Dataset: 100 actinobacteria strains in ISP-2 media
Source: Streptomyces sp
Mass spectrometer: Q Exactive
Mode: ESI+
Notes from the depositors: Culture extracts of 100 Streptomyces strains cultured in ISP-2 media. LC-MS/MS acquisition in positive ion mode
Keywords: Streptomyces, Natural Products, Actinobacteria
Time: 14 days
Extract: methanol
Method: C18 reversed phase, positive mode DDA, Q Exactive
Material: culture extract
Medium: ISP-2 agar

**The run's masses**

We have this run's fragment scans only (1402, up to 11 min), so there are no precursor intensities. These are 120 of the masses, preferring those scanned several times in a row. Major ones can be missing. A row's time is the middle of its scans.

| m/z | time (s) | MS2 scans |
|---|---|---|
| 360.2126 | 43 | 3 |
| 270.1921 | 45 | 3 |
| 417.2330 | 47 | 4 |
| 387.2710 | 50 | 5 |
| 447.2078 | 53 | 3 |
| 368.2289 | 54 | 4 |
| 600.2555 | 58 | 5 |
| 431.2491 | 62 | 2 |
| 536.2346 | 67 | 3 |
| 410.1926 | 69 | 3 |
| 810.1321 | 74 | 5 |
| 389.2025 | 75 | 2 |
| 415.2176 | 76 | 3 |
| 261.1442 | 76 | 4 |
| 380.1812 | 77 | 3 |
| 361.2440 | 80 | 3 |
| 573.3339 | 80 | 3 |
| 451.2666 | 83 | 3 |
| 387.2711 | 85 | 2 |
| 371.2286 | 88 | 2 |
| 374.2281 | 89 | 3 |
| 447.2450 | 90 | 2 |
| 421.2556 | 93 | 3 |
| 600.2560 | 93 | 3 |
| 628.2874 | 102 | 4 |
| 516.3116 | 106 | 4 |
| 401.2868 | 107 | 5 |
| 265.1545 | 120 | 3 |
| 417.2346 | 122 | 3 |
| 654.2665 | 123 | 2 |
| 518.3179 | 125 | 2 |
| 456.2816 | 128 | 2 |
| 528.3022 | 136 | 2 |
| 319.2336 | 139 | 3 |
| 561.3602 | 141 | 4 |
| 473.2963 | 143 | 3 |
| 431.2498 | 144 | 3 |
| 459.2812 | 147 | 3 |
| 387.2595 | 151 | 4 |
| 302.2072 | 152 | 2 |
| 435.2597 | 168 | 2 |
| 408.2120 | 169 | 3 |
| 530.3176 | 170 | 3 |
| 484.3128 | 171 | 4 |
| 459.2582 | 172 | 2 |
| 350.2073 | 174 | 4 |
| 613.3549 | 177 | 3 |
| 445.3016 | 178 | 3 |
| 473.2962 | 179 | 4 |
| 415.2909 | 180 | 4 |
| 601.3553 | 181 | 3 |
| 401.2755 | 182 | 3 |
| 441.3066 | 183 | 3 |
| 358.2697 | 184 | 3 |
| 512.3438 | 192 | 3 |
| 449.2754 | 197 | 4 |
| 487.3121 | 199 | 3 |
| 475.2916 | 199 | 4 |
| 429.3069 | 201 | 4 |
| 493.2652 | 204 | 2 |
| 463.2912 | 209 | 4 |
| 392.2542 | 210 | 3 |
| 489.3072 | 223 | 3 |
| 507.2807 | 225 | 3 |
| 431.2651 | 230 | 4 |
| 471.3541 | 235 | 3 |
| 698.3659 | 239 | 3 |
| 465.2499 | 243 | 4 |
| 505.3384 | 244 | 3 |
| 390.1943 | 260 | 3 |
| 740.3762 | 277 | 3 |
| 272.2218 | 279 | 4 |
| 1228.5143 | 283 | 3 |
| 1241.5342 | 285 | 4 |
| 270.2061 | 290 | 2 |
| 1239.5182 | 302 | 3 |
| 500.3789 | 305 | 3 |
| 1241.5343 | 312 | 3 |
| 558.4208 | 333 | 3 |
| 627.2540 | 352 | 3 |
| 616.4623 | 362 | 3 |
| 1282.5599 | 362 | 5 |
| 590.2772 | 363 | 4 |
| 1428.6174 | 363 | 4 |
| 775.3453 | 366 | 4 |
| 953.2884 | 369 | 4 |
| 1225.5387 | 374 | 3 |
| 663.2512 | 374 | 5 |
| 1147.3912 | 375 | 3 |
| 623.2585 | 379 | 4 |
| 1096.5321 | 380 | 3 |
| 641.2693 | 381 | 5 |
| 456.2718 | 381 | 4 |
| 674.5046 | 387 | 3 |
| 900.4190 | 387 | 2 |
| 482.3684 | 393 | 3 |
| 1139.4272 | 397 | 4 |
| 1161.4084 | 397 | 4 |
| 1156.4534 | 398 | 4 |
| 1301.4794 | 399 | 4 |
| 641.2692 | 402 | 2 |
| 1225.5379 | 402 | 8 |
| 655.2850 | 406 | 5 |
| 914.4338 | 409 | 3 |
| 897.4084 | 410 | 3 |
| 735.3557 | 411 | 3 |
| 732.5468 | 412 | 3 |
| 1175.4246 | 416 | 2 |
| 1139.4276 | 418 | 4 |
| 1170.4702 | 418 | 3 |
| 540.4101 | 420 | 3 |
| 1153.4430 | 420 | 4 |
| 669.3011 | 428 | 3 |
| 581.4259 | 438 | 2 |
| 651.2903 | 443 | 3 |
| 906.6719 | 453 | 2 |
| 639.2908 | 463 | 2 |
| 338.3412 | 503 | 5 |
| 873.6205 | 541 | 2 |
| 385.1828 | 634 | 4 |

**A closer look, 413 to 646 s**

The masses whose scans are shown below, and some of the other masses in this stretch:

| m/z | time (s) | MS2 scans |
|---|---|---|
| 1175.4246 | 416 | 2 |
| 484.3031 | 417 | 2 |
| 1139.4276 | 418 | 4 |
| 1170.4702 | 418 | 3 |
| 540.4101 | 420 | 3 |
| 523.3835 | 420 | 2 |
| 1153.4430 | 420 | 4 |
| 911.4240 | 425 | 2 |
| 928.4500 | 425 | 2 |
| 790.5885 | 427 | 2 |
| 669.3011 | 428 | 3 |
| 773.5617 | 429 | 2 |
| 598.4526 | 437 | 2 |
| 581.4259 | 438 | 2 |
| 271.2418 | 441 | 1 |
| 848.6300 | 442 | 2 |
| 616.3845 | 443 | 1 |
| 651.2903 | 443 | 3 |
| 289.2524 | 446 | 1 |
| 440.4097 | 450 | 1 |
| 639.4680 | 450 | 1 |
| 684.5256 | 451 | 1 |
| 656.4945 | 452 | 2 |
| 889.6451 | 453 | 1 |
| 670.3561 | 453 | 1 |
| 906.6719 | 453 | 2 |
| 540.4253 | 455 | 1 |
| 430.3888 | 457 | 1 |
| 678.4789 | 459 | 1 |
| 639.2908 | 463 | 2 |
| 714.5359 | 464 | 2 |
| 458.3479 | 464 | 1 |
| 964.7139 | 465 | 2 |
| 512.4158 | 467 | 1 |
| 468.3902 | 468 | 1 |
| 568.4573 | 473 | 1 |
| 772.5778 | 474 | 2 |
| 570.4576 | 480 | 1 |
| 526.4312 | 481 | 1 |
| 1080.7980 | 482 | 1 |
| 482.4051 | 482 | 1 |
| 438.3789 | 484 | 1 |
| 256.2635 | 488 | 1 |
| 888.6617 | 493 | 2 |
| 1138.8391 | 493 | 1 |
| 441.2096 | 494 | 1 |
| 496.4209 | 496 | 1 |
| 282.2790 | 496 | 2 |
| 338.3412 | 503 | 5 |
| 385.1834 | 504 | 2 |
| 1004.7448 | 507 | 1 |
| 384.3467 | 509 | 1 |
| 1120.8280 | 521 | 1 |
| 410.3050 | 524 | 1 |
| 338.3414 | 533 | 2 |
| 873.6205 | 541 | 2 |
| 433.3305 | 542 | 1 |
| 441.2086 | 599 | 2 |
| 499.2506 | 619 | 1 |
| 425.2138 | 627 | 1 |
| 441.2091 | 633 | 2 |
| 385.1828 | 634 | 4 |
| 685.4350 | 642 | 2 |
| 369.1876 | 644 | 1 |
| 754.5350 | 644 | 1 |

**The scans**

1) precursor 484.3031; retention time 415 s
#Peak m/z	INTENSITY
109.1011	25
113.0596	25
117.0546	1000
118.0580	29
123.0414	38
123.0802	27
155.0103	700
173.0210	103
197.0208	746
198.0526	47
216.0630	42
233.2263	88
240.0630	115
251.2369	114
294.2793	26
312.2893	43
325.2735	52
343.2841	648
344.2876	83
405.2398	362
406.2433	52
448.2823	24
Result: Tentatively the lipid LPE 17:0;O (C22H46NO8P, [M+H]+).
Peak formulas, by exact mass: m/z 117.0546 C5H9O3+ | m/z 155.0103 C3H8O5P+ | m/z 173.0210 C3H10O6P+ | m/z 197.0208 C5H10O6P+ | m/z 198.0526 C5H13NO5P+ | m/z 216.0630 C5H15NO6P+ | m/z 233.2263 C17H29+ | m/z 240.0630 C7H15NO6P+ | m/z 251.2369 C17H31O+ | m/z 312.2893 C19H38NO2+ loss of C3H9O6P | m/z 325.2735 C20H37O3+ | m/z 343.2841 C20H39O4+ loss of C2H8NO4P | m/z 405.2398 C20H38O6P+

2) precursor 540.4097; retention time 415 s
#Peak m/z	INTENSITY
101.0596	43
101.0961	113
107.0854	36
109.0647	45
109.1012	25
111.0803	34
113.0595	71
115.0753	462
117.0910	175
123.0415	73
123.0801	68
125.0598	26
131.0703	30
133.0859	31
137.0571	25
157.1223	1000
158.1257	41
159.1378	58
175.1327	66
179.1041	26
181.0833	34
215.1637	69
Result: Ion C27H58NO9+, likely [M+NH4]+ of C27H54O9; structure open. Class: Organooxygen compounds.
Peak formulas, by exact mass: m/z 101.0596 C5H9O2+ | m/z 101.0961 C6H13O+ | m/z 109.0647 C7H9O+ | m/z 113.0595 C6H9O2+ | m/z 115.0753 C6H11O2+ | m/z 117.0910 C6H13O2+ | m/z 123.0801 C8H11O+ | m/z 157.1223 C9H17O2+ | m/z 159.1378 C9H19O2+ | m/z 175.1327 C9H19O3+ | m/z 215.1637 C12H23O3+
Structure candidates for C27H54O9 [M+NH4]+, most likely first: C=CCOCC(C)OCC(C)OCC(C)OCC(C)OCC(C)OCC(C)OCC(C)OCC(C)O (in silico), p=0.14 | C=CCOC(C)COC(C)COC(C)COC(C)COC(C)COC(C)COC(C)COC(C)CO (in silico), p=0.04 | not listed, p=0.82

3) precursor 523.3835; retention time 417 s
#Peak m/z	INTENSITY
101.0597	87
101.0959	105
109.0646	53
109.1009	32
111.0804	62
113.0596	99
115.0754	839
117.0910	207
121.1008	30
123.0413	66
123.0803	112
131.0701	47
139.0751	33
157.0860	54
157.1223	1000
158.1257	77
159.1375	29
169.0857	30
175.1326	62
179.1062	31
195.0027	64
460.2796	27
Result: Comes out with scan 2, and together they fit one molecule, C27H54O9, as [M+NH4]+ there and [M+H]+ here. The ion is then C27H55O9+.
Peak formulas, by exact mass: m/z 101.0597 C5H9O2+ | m/z 101.0959 C6H13O+ | m/z 109.0646 C7H9O+ | m/z 111.0804 C7H11O+ | m/z 113.0596 C6H9O2+ | m/z 115.0754 C6H11O2+ | m/z 117.0910 C6H13O2+ | m/z 123.0803 C8H11O+ | m/z 131.0701 C6H11O3+ | m/z 157.0860 C8H13O3+ | m/z 157.1223 C9H17O2+ | m/z 175.1326 C9H19O3+

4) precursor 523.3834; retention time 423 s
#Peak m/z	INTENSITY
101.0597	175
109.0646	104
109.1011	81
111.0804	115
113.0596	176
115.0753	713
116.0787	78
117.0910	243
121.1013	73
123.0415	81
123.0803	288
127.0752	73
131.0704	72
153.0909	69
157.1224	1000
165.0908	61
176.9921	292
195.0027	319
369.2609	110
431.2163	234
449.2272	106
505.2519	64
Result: Comes out with scan 2, and together they fit one molecule, C27H54O9, as [M+NH4]+ there and [M+H]+ here. So this ion is probably C27H55O9+.
Peak formulas, by exact mass: m/z 101.0597 C5H9O2+ | m/z 109.0646 C7H9O+ | m/z 109.1011 C8H13+ | m/z 111.0804 C7H11O+ | m/z 113.0596 C6H9O2+ | m/z 115.0753 C6H11O2+ | m/z 117.0910 C6H13O2+ | m/z 121.1013 C9H13+ | m/z 123.0803 C8H11O+ | m/z 127.0752 C7H11O2+ | m/z 131.0704 C6H11O3+ | m/z 153.0909 C9H13O2+ | m/z 157.1224 C9H17O2+ | m/z 165.0908 C10H13O2+

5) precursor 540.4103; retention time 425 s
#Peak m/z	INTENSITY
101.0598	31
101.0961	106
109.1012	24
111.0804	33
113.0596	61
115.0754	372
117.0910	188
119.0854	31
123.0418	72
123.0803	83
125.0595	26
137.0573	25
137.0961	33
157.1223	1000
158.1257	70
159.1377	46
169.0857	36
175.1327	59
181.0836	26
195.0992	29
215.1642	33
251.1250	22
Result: Ion C27H58NO9+, likely [M+NH4]+ of C27H54O9; structure open. Class: Organooxygen compounds.
Peak formulas, by exact mass: m/z 101.0961 C6H13O+ | m/z 113.0596 C6H9O2+ | m/z 115.0754 C6H11O2+ | m/z 117.0910 C6H13O2+ | m/z 123.0803 C8H11O+ | m/z 157.1223 C9H17O2+ | m/z 159.1377 C9H19O2+ | m/z 175.1327 C9H19O3+
Structure candidates for C27H54O9 [M+NH4]+, most likely first: C=CCOCC(C)OCC(C)OCC(C)OCC(C)OCC(C)OCC(C)OCC(C)OCC(C)O (in silico), p=0.14 | C=CCOC(C)COC(C)COC(C)COC(C)COC(C)COC(C)COC(C)COC(C)CO (in silico), p=0.04 | not listed, p=0.82

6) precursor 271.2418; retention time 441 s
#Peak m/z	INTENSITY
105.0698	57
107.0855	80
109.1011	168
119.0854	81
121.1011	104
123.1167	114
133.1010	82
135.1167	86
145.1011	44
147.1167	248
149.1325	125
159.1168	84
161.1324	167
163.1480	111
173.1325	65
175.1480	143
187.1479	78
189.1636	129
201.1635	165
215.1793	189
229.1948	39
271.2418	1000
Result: The ion is C20H31+.
Peak formulas, by exact mass: m/z 105.0698 C8H9+ loss of C12H22 | m/z 107.0855 C8H11+ loss of C12H20 | m/z 109.1011 C8H13+ loss of C12H18 | m/z 119.0854 C9H11+ loss of C11H20 | m/z 121.1011 C9H13+ loss of C11H18 | m/z 123.1167 C9H15+ loss of C11H16 | m/z 133.1010 C10H13+ loss of C10H18 | m/z 135.1167 C10H15+ loss of C10H16 | m/z 145.1011 C11H13+ loss of C9H18 | m/z 147.1167 C11H15+ loss of C9H16 | m/z 149.1325 C11H17+ loss of C9H14 | m/z 159.1168 C12H15+ loss of C8H16 | m/z 161.1324 C12H17+ loss of C8H14 | m/z 163.1480 C12H19+ loss of C8H12 | m/z 173.1325 C13H17+ loss of C7H14 | m/z 175.1480 C13H19+ loss of C7H12 | m/z 187.1479 C14H19+ loss of C6H12 | m/z 189.1636 C14H21+ loss of C6H10 | m/z 201.1635 C15H21+ loss of C5H10 | m/z 215.1793 C16H23+ loss of C4H8 | m/z 229.1948 C17H25+ loss of C3H6 | m/z 271.2418 precursor

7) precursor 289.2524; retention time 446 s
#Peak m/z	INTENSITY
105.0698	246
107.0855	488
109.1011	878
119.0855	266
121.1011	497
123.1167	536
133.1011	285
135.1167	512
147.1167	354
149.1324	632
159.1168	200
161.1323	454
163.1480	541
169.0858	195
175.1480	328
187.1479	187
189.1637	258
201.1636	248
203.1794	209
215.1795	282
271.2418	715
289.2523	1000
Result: The ion is C20H33O+. Class: Prenol lipids.
Peak formulas, by exact mass: m/z 105.0698 C8H9+ loss of C12H24O | m/z 107.0855 C8H11+ loss of C12H22O | m/z 109.1011 C8H13+ loss of C12H20O | m/z 119.0855 C9H11+ loss of C11H22O | m/z 121.1011 C9H13+ loss of C11H20O | m/z 123.1167 C9H15+ loss of C11H18O | m/z 133.1011 C10H13+ loss of C10H20O | m/z 135.1167 C10H15+ loss of C10H18O | m/z 147.1167 C11H15+ loss of C9H18O | m/z 149.1324 C11H17+ loss of C9H16O | m/z 159.1168 C12H15+ loss of C8H18O | m/z 161.1323 C12H17+ loss of C8H16O | m/z 163.1480 C12H19+ loss of C8H14O | m/z 175.1480 C13H19+ loss of C7H14O | m/z 187.1479 C14H19+ loss of C6H14O | m/z 189.1637 C14H21+ loss of C6H12O | m/z 201.1636 C15H21+ loss of C5H12O | m/z 203.1794 C15H23+ loss of C5H10O | m/z 215.1795 C16H23+ loss of C4H10O | m/z 271.2418 C20H31+ loss of H2O | m/z 289.2523 precursor

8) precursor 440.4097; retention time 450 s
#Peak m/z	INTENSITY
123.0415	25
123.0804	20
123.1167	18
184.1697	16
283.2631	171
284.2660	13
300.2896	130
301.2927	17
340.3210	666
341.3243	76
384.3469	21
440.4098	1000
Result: Ion C27H54NO3+, likely [M+H]+ of C27H53NO3; structure open. Class: Fatty Acyls.
Peak formulas, by exact mass: m/z 283.2631 C18H35O2+ loss of C9H19NO | m/z 300.2896 C18H38NO2+ loss of C9H16O | m/z 340.3210 C21H42NO2+ loss of C6H12O | m/z 440.4098 precursor
Structure candidates for C27H53NO3 [M+H]+, most likely first: CCCCCCCCCCCCCCCC(=O)OCCN1C(C)(C)CC(O)CC1(C)C (in silico), p=0.21 | not listed, p=0.79

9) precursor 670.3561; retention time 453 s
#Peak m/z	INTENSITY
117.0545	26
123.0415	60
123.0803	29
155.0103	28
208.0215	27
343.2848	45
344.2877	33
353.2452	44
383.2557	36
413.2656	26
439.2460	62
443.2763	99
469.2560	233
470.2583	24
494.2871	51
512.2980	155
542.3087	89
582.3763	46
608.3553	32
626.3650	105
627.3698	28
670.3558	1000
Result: Ion C35H53NNaO10+, likely [M+Na]+ of C35H53NO10; structure open.
Peak formulas, by exact mass: m/z 117.0545 C5H9O3+ | m/z 123.0415 C5H8NaO2+ | m/z 123.0803 C8H11O+ | m/z 208.0215 C7H7NNaO5+ | m/z 343.2848 C20H39O4+ | m/z 353.2452 C22H34NaO2+ | m/z 383.2557 C23H36NaO3+ | m/z 413.2656 C24H38NaO4+ | m/z 443.2763 C25H40NaO5+ | m/z 494.2871 C28H41NNaO5+ loss of C7H12O5 | m/z 608.3553 C34H51NNaO7+ loss of CH2O3 | m/z 626.3650 C34H53NNaO8+ loss of CO2 | m/z 670.3558 precursor

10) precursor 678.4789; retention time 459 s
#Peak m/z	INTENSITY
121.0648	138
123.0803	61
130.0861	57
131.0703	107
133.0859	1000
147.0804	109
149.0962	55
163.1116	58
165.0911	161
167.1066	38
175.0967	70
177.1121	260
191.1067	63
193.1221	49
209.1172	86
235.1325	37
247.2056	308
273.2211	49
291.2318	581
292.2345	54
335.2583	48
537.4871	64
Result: The ion is C35H68NO11+. Class: Phenol ethers.
Peak formulas, by exact mass: m/z 121.0648 C8H9O+ | m/z 123.0803 C8H11O+ | m/z 131.0703 C6H11O3+ | m/z 133.0859 C6H13O3+ | m/z 147.0804 C10H11O+ | m/z 149.0962 C10H13O+ | m/z 163.1116 C11H15O+ | m/z 165.0911 C10H13O2+ | m/z 175.0967 C8H15O4+ | m/z 177.1121 C8H17O4+ | m/z 191.1067 C12H15O2+ | m/z 193.1221 C12H17O2+ | m/z 209.1172 C12H17O3+ | m/z 247.2056 C17H27O+ | m/z 273.2211 C19H29O+ | m/z 291.2318 C19H31O2+ | m/z 335.2583 C21H35O3+ | m/z 537.4871 C34H65O4+ loss of CH3NO7

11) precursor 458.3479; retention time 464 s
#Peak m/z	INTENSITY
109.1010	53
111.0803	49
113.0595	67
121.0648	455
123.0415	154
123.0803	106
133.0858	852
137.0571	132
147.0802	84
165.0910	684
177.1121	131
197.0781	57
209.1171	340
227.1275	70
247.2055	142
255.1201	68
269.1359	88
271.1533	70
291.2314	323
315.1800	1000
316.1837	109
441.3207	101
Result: Ion C25H48NO6+, likely [M+NH4]+ of C25H44O6; structure open. Class: Benzene and substituted derivatives.
Peak formulas, by exact mass: m/z 109.1010 C8H13+ | m/z 111.0803 C7H11O+ | m/z 113.0595 C6H9O2+ | m/z 121.0648 C8H9O+ | m/z 123.0803 C8H11O+ | m/z 147.0802 C10H11O+ | m/z 165.0910 C10H13O2+ | m/z 209.1171 C12H17O3+ | m/z 227.1275 C12H19O4+ | m/z 247.2055 C17H27O+ | m/z 271.1533 C14H23O5+ loss of C11H25NO | m/z 315.1800 C16H27O6+ loss of C9H21N | m/z 441.3207 C25H45O6+ loss of NH3
Structure candidates for C25H44O6 [M+NH4]+, most likely first: CCCCCCC(C)(C)c1ccc(OCCOCCOCCOCCOCCO)cc1, p=0.43 | CCCCCCCCCc1ccc(OCCOCCOCCOCCOCCO)cc1, p=0.11 | CCCCCC(C)(CC)c1ccc(OCCOCCOCCOCCOCCO)cc1, p=0.04 | CCC(C)CCC(CC)c1ccc(OCCOCCOCCOCCOCCO)cc1, p=0.04 | not listed, p=0.38

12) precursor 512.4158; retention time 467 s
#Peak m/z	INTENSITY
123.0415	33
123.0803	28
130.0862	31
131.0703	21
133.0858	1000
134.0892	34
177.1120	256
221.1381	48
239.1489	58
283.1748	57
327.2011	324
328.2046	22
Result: Ion C26H58NO8+, likely [M+NH4]+ of C26H54O8; structure open. Class: Organooxygen compounds.
Peak formulas, by exact mass: m/z 133.0858 C6H13O3+ | m/z 177.1120 C8H17O4+ | m/z 221.1381 C10H21O5+ | m/z 239.1489 C10H23O6+ | m/z 283.1748 C12H27O7+ | m/z 327.2011 C14H31O8+ loss of C12H27N
Structure candidates for C26H54O8 [M+NH4]+, most likely first: Dodecylheptaglycol, CCCCCCCCCCCCOCCOCCOCCOCCOCCOCCOCCO, p=0.38 | CCCCCCCCCCC(C)OCCOCCOCCOCCOCCOCCOCCO (in silico), p=0.04 | CCCCCCCC(CCCC)OCCOCCOCCOCCOCCOCCOCCO, p=0.04 | not listed, p=0.54

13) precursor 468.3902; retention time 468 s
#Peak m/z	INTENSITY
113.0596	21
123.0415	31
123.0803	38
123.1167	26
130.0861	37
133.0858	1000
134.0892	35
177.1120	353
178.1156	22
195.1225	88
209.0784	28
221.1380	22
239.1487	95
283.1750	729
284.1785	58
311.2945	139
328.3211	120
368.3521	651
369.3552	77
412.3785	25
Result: The ion is C24H54NO7+. Class: Organooxygen compounds.
Peak formulas, by exact mass: m/z 195.1225 C8H19O5+ | m/z 239.1487 C10H23O6+ | m/z 283.1750 C12H27O7+ loss of C12H27N | m/z 368.3521 C23H46NO2+

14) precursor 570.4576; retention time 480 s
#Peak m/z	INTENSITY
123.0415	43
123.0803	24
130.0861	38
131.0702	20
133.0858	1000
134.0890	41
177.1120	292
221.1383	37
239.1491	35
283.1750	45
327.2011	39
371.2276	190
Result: Ion C29H64NO9+, likely [M+NH4]+ of C29H60O9; structure open. Class: Organooxygen compounds.
Peak formulas, by exact mass: m/z 133.0858 C6H13O3+ | m/z 177.1120 C8H17O4+ | m/z 283.1750 C12H27O7+ | m/z 371.2276 C16H35O9+ loss of C13H29N
Structure candidates for C29H60O9 [M+NH4]+, most likely first: CCCCCCCCCCCC(C)OCCOCCOCCOCCOCCOCCOCCOCCO, p=0.27 | CCCCCCCCCCCCCOCCOCCOCCOCCOCCOCCOCCOCCO, p=0.18 | not listed, p=0.55

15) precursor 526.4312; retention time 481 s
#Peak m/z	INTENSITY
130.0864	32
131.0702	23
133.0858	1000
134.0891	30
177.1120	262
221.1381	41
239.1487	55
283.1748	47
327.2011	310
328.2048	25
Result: Ion C27H60NO8+, likely [M+NH4]+ of C27H56O8; structure open. Class: Organooxygen compounds.
Peak formulas, by exact mass: m/z 239.1487 C10H23O6+ | m/z 283.1748 C12H27O7+ | m/z 327.2011 C14H31O8+ loss of C13H29N
Structure candidates for C27H56O8 [M+NH4]+, most likely first: CCCCCCCCCCCCCOCCOCCOCCOCCOCCOCCOCCO, p=0.17 | CCCCCCCCCCCC(C)OCCOCCOCCOCCOCCOCCOCCO (in silico), p=0.09 | not listed, p=0.74

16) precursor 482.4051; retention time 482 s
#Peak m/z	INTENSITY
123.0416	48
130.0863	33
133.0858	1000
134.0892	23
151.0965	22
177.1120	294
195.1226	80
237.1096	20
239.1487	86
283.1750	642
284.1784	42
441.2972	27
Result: Ion C25H56NO7+, likely [M+NH4]+ of C25H52O7; structure open. Class: Organooxygen compounds.
Peak formulas, by exact mass: m/z 195.1226 C8H19O5+ | m/z 239.1487 C10H23O6+ | m/z 283.1750 C12H27O7+ loss of C13H29N
Structure candidates for C25H52O7 [M+NH4]+, most likely first: CCCCCCCCCCCCCOCCOCCOCCOCCOCCOCCO, p=0.24 | CCCCCCCCCCCC(C)OCCOCCOCCOCCOCCOCCO (in silico), p=0.08 | not listed, p=0.68

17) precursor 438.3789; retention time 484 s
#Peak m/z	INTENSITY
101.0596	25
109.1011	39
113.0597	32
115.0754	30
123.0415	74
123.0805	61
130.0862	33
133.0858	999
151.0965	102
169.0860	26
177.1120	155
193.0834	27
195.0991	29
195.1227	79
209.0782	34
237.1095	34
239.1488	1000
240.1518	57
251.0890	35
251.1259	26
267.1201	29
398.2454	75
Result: Ion C23H52NO6+, likely [M+NH4]+ of C23H48O6; structure open. Class: Organooxygen compounds.
Peak formulas, by exact mass: m/z 123.0805 C8H11O+ | m/z 151.0965 C6H15O4+ | m/z 195.1227 C8H19O5+ | m/z 239.1488 C10H23O6+ loss of C13H29N
Structure candidates for C23H48O6 [M+NH4]+, most likely first: 2-[2-[2-[2-(2-tridecoxyethoxy)ethoxy]ethoxy]ethoxy]ethanol, CCCCCCCCCCCCCOCCOCCOCCOCCOCCO, p=0.13 | CCCCCCCCCCCC(C)OCCOCCOCCOCCOCCO (in silico), p=0.12 | not listed, p=0.75

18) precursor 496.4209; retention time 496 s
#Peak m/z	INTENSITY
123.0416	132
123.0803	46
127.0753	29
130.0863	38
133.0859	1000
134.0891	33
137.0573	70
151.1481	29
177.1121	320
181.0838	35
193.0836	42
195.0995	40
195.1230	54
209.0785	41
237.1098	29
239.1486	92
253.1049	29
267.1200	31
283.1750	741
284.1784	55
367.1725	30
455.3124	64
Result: Ion C26H58NO7+, likely [M+NH4]+ of C26H54O7; structure open. Class: Organooxygen compounds.
Peak formulas, by exact mass: m/z 123.0803 C8H11O+ | m/z 195.1230 C8H19O5+ | m/z 239.1486 C10H23O6+ | m/z 283.1750 C12H27O7+
Structure candidates for C26H54O7 [M+NH4]+, most likely first: 3,6,9,12,15,18-Hexaoxadotriacontan-1-ol, CCCCCCCCCCCCCCOCCOCCOCCOCCOCCOCCO, p=0.43 | CCCCCCCCCCCCC(C)OCCOCCOCCOCCOCCOCCO (in silico), p=0.07 | not listed, p=0.50

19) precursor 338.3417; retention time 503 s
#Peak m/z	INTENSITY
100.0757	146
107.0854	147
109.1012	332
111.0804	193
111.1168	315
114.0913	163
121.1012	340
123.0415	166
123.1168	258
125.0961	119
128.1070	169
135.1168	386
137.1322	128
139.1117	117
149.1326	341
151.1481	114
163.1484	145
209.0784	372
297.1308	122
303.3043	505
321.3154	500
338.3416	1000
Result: [M+H]+ of C22H43NO. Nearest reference: FA 22:1 amide; the fit is partial. The chain is known only by its carbons and double bonds. Belongs to fatty acid amide.
Peak formulas, by exact mass: m/z 100.0757 C5H10NO+ | m/z 107.0854 C8H11+ | m/z 109.1012 C8H13+ | m/z 111.1168 C8H15+ | m/z 114.0913 C6H12NO+ | m/z 121.1012 C9H13+ | m/z 123.1168 C9H15+ | m/z 125.0961 C8H13O+ | m/z 128.1070 C7H14NO+ | m/z 135.1168 C10H15+ | m/z 137.1322 C10H17+ | m/z 139.1117 C9H15O+ loss of C13H29N | m/z 149.1326 C11H17+ | m/z 163.1484 C12H19+ | m/z 303.3043 C22H39+ loss of H2O + NH3 | m/z 321.3154 C22H41O+ loss of NH3 | m/z 338.3416 precursor

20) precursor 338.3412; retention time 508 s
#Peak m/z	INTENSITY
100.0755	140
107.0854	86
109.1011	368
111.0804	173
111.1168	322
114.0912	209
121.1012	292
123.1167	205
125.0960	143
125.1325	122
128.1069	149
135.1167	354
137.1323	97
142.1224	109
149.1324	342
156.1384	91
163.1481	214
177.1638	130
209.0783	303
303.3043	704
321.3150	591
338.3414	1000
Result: Level 3: C22H43NO | [M+H]+ | FA 22:1 amide or isomer. (fatty acid amide).
Peak formulas, by exact mass: m/z 109.1011 C8H13+ | m/z 111.1168 C8H15+ | m/z 114.0912 C6H12NO+ | m/z 121.1012 C9H13+ | m/z 123.1167 C9H15+ | m/z 125.1325 C9H17+ | m/z 128.1069 C7H14NO+ | m/z 135.1167 C10H15+ | m/z 137.1323 C10H17+ | m/z 142.1224 C8H16NO+ loss of C14H28 | m/z 149.1324 C11H17+ | m/z 156.1384 C9H18NO+ loss of C13H26 | m/z 163.1481 C12H19+ | m/z 177.1638 C13H21+ | m/z 303.3043 C22H39+ loss of H2O + NH3 | m/z 321.3150 C22H41O+ loss of NH3 | m/z 338.3414 precursor

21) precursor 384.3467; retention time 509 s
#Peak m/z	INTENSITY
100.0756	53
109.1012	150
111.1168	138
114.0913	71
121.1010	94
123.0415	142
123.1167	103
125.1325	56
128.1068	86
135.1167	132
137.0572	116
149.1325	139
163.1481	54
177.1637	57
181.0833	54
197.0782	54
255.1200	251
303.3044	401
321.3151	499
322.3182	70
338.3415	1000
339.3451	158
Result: Ion C23H46NO3+, likely [M+H]+ of C23H45NO3; structure open.
Peak formulas, by exact mass: m/z 100.0756 C5H10NO+ | m/z 109.1012 C8H13+ | m/z 111.1168 C8H15+ | m/z 114.0913 C6H12NO+ | m/z 121.1010 C9H13+ | m/z 123.1167 C9H15+ | m/z 125.1325 C9H17+ | m/z 128.1068 C7H14NO+ | m/z 135.1167 C10H15+ | m/z 149.1325 C11H17+ | m/z 163.1481 C12H19+ | m/z 177.1637 C13H21+ | m/z 303.3044 C22H39+ | m/z 321.3151 C22H41O+ loss of CH5NO2 | m/z 338.3415 C22H44NO+ loss of CH2O2

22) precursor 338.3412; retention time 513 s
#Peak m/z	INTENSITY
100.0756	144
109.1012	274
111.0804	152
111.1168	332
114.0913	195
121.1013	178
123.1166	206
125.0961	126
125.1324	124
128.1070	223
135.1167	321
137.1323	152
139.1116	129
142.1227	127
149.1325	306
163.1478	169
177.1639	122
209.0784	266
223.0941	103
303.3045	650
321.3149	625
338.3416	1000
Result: Level 3: C22H43NO | [M+H]+ | FA 22:1 amide or isomer. The chain is known only by its carbons and double bonds. Compound class: fatty acid amide.
Peak formulas, by exact mass: m/z 109.1012 C8H13+ | m/z 111.1168 C8H15+ | m/z 114.0913 C6H12NO+ | m/z 121.1013 C9H13+ | m/z 123.1166 C9H15+ | m/z 125.1324 C9H17+ | m/z 128.1070 C7H14NO+ | m/z 135.1167 C10H15+ | m/z 137.1323 C10H17+ | m/z 139.1116 C9H15O+ loss of C13H29N | m/z 142.1227 C8H16NO+ loss of C14H28 | m/z 149.1325 C11H17+ | m/z 163.1478 C12H19+ | m/z 177.1639 C13H21+ | m/z 303.3045 C22H39+ loss of H2O + NH3 | m/z 321.3149 C22H41O+ loss of NH3 | m/z 338.3416 precursor

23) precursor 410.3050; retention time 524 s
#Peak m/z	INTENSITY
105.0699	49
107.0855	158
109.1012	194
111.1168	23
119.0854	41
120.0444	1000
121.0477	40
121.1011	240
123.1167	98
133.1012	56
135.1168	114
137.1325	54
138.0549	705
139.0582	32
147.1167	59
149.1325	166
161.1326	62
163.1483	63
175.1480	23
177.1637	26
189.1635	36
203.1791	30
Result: Ion C27H40NO2+, likely [M+H]+ of C27H39NO2; structure open. Class: Prenol lipids.
Peak formulas, by exact mass: m/z 105.0699 C8H9+ | m/z 107.0855 C8H11+ | m/z 109.1012 C8H13+ | m/z 119.0854 C9H11+ | m/z 120.0444 C7H6NO+ | m/z 121.1011 C9H13+ | m/z 123.1167 C9H15+ | m/z 133.1012 C10H13+ | m/z 135.1168 C10H15+ | m/z 137.1325 C10H17+ | m/z 138.0549 C7H8NO2+ | m/z 147.1167 C11H15+ | m/z 149.1325 C11H17+ | m/z 161.1326 C12H17+ | m/z 163.1483 C12H19+
Structure candidates for C27H39NO2 [M+H]+, most likely first: CC(C)=CCCC(C)=CCC(C=C(C)CCC=C(C)C)OC(=O)c1ccc(N)cc1, p=0.13 | CC(C)=CCCC(C)=CCCC(C)=CCCC(C)=CCOC(=O)c1ccc(N)cc1, p=0.13 | CC(C)=CCCC(C)=CCCC(C)=CCCC(C)=CCOC(=O)c1ccccc1N (in silico), p=0.11 | CC(C)=CCCC(C)=CCCC(C)=CCCC(C)=CCOC(=O)Nc1ccccc1, p=0.09 | not listed, p=0.54

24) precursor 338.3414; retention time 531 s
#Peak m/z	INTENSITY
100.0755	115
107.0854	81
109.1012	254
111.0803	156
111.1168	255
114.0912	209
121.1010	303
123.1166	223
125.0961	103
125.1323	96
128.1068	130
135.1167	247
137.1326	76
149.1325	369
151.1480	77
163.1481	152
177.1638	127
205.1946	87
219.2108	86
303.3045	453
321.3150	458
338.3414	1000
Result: Level 3: C22H43NO | [M+H]+ | FA 22:1 amide or isomer. (fatty acid amide).
Peak formulas, by exact mass: m/z 100.0755 C5H10NO+ | m/z 107.0854 C8H11+ | m/z 109.1012 C8H13+ | m/z 111.1168 C8H15+ | m/z 114.0912 C6H12NO+ | m/z 121.1010 C9H13+ | m/z 123.1166 C9H15+ | m/z 125.0961 C8H13O+ | m/z 128.1068 C7H14NO+ | m/z 135.1167 C10H15+ | m/z 137.1326 C10H17+ | m/z 149.1325 C11H17+ | m/z 163.1481 C12H19+ | m/z 177.1638 C13H21+ | m/z 303.3045 C22H39+ loss of H2O + NH3 | m/z 321.3150 C22H41O+ loss of NH3 | m/z 338.3414 precursor

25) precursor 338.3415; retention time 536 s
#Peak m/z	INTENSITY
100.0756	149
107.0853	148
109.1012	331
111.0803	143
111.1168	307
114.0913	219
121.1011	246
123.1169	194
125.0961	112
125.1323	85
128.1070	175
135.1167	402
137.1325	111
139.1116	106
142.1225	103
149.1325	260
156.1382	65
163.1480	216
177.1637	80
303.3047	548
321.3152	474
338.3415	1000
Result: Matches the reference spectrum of FA 22:1 amide: C22H43NO, ion [M+H]+. The chain is known only by its carbons and double bonds. Compound class: fatty acid amide.
Peak formulas, by exact mass: m/z 109.1012 C8H13+ | m/z 111.1168 C8H15+ | m/z 114.0913 C6H12NO+ | m/z 121.1011 C9H13+ | m/z 123.1169 C9H15+ | m/z 125.1323 C9H17+ | m/z 128.1070 C7H14NO+ | m/z 135.1167 C10H15+ | m/z 137.1325 C10H17+ | m/z 139.1116 C9H15O+ loss of C13H29N | m/z 142.1225 C8H16NO+ loss of C14H28 | m/z 149.1325 C11H17+ | m/z 156.1382 C9H18NO+ loss of C13H26 | m/z 163.1480 C12H19+ | m/z 177.1637 C13H21+ | m/z 303.3047 C22H39+ loss of H2O + NH3 | m/z 321.3152 C22H41O+ loss of NH3 | m/z 338.3415 precursor

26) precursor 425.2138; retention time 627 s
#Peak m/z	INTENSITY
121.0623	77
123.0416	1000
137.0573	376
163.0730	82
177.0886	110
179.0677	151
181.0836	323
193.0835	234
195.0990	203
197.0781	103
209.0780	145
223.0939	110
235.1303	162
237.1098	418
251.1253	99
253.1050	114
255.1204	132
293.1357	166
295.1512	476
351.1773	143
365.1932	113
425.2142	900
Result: Ion C20H34NaO8+, likely [M+Na]+ of C20H34O8; structure open.
Peak formulas, by exact mass: m/z 121.0623 C6H10NaO+ | m/z 123.0416 C5H8NaO2+ | m/z 137.0573 C6H10NaO2+ | m/z 163.0730 C8H12NaO2+ | m/z 177.0886 C9H14NaO2+ | m/z 179.0677 C8H12NaO3+ | m/z 181.0836 C8H14NaO3+ | m/z 193.0835 C9H14NaO3+ | m/z 195.0990 C9H16NaO3+ | m/z 197.0781 C8H14NaO4+ | m/z 209.0780 C9H14NaO4+ | m/z 223.0939 C10H16NaO4+ | m/z 235.1303 C12H20NaO3+ loss of C8H14O5 | m/z 237.1098 C11H18NaO4+ loss of C9H16O4 | m/z 251.1253 C12H20NaO4+ loss of C8H14O4 | m/z 253.1050 C11H18NaO5+ loss of C9H16O3 | m/z 255.1204 C11H20NaO5+ loss of C9H14O3 | m/z 293.1357 C14H22NaO5+ loss of C6H12O3 | m/z 295.1512 C14H24NaO5+ loss of C6H10O3 | m/z 351.1773 C17H28NaO6+ loss of C3H6O2 | m/z 365.1932 C18H30NaO6+ loss of C2H4O2 | m/z 425.2142 precursor

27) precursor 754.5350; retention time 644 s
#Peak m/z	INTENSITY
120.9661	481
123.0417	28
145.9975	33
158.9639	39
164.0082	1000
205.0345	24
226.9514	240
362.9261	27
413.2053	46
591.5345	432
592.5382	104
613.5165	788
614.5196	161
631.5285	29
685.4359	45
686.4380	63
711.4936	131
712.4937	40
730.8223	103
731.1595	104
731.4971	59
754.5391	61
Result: Ion C40H78NNaO8P+, likely [M+Na]+ of C40H78NO8P; structure open. Class: Glycerophospholipids.
Peak formulas, by exact mass: m/z 164.0082 C2H8NNaO4P+ | m/z 413.2053 C19H35NaO6P+ | m/z 613.5165 C38H70NaO4+ loss of C2H8NO4P | m/z 711.4936 C38H73NaO8P+ loss of C2H5N | m/z 754.5391 precursor

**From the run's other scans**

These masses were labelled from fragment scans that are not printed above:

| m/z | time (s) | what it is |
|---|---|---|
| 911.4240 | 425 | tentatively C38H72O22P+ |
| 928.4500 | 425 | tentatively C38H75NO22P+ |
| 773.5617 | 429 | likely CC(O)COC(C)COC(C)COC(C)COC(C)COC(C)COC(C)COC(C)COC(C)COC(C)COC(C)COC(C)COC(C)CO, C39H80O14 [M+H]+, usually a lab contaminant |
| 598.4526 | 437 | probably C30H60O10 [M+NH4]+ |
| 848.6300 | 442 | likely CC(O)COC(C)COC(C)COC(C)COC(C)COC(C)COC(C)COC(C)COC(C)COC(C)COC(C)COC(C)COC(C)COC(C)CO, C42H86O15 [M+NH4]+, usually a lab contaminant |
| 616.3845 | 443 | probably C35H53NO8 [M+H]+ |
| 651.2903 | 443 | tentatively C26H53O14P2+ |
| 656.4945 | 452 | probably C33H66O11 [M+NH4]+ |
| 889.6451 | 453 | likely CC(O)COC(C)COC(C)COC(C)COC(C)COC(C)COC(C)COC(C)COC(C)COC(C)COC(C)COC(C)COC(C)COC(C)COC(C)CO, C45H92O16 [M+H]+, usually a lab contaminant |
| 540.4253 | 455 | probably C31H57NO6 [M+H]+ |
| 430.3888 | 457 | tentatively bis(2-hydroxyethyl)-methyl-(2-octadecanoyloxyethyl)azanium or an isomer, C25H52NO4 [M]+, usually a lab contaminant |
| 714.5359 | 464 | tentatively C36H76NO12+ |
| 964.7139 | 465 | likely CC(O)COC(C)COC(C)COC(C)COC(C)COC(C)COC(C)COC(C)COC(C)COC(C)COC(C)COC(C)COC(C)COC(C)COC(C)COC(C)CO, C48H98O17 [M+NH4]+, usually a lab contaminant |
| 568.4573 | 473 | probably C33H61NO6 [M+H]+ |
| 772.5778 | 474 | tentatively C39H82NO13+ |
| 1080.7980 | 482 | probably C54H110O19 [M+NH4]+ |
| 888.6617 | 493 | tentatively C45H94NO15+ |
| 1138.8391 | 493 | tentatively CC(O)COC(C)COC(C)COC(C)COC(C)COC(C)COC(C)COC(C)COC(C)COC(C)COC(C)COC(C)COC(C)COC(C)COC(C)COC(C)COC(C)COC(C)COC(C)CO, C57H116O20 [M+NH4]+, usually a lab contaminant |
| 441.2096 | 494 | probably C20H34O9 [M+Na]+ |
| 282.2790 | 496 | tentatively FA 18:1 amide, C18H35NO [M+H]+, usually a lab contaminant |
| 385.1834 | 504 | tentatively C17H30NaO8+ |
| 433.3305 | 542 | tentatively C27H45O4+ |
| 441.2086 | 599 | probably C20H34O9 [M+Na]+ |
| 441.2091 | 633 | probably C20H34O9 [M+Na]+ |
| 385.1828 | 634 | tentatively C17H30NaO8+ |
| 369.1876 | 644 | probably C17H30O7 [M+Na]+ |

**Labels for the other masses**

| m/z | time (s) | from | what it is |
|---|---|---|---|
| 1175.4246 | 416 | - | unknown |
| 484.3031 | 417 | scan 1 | tentatively LPE 17:0;O, C22H46NO8P [M+H]+ |
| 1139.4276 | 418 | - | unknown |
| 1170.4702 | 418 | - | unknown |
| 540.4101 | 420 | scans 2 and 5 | probably C27H54O9 [M+NH4]+ |
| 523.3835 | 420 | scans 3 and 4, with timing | probably [M+H]+ of the molecule that gives 540.4101 (C27H54O9) |
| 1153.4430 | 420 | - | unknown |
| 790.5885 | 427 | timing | probably [M+NH4]+ of the molecule that gives 773.5617 (C39H80O14), usually a lab contaminant |
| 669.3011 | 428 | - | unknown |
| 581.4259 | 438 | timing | probably [M+H]+ of the molecule that gives 598.4526 (C30H60O10) |
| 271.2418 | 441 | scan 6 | C20H31+ |
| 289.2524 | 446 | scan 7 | C20H33O+ |
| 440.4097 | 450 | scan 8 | probably C27H53NO3 [M+H]+ |
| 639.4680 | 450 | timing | probably [M+H]+ of the molecule that gives 656.4945 (C33H66O11) |
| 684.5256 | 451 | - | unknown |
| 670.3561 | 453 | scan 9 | probably C35H53NO10 [M+Na]+ |
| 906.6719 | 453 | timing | probably [M+NH4]+ of the molecule that gives 889.6451 (C45H92O16), usually a lab contaminant |
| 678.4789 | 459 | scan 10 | C35H68NO11+, in a PEG-type series, so probably a contaminant |
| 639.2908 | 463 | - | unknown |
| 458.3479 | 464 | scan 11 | probably C25H44O6 [M+NH4]+, in a PEG-type series, so probably a contaminant |
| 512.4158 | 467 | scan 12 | probably C26H54O8 [M+NH4]+ |
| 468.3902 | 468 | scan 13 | C24H54NO7+ |
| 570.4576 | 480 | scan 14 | probably C29H60O9 [M+NH4]+ |
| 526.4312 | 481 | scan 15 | probably C27H56O8 [M+NH4]+ |
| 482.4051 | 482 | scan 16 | probably C25H52O7 [M+NH4]+ |
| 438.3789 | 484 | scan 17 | probably C23H48O6 [M+NH4]+ |
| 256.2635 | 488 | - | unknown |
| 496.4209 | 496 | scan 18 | probably C26H54O7 [M+NH4]+ |
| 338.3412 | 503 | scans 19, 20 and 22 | tentatively FA 22:1 amide or an isomer, C22H43NO [M+H]+, usually a lab contaminant |
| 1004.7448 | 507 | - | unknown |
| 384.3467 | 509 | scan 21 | probably C23H45NO3 [M+H]+ |
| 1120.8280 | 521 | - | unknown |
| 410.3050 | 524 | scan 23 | probably C27H39NO2 [M+H]+ |
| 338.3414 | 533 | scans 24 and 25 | putatively FA 22:1 amide, C22H43NO [M+H]+, usually a lab contaminant |
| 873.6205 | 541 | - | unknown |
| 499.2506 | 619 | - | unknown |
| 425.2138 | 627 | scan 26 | probably C20H34O8 [M+Na]+ |
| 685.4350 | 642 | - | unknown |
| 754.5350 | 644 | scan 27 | probably C40H78NO8P [M+Na]+ |

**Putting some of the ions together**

- At 420 s, 2 masses probably come from one molecule, C27H54O9: 540.4101 [M+NH4]+ and 523.3835 [M+H]+.
- At 429 s, 2 masses probably come from one molecule, likely CC(O)COC(C)COC(C)COC(C)COC(C)COC(C)COC(C)COC(C)COC(C)COC(C)COC(C)COC(C)COC(C)CO (C39H80O14), usually a lab contaminant: 773.5617 [M+H]+ and 790.5885 [M+NH4]+.
- At 437 s, 2 masses probably come from one molecule, C30H60O10: 598.4526 [M+NH4]+ and 581.4259 [M+H]+.
- At 452 s, 2 masses probably come from one molecule, C33H66O11: 656.4945 [M+NH4]+ and 639.4680 [M+H]+.
- At 453 s, 2 masses probably come from one molecule, likely CC(O)COC(C)COC(C)COC(C)COC(C)COC(C)COC(C)COC(C)COC(C)COC(C)COC(C)COC(C)COC(C)COC(C)COC(C)CO (C45H92O16), usually a lab contaminant: 889.6451 [M+H]+ and 906.6719 [M+NH4]+.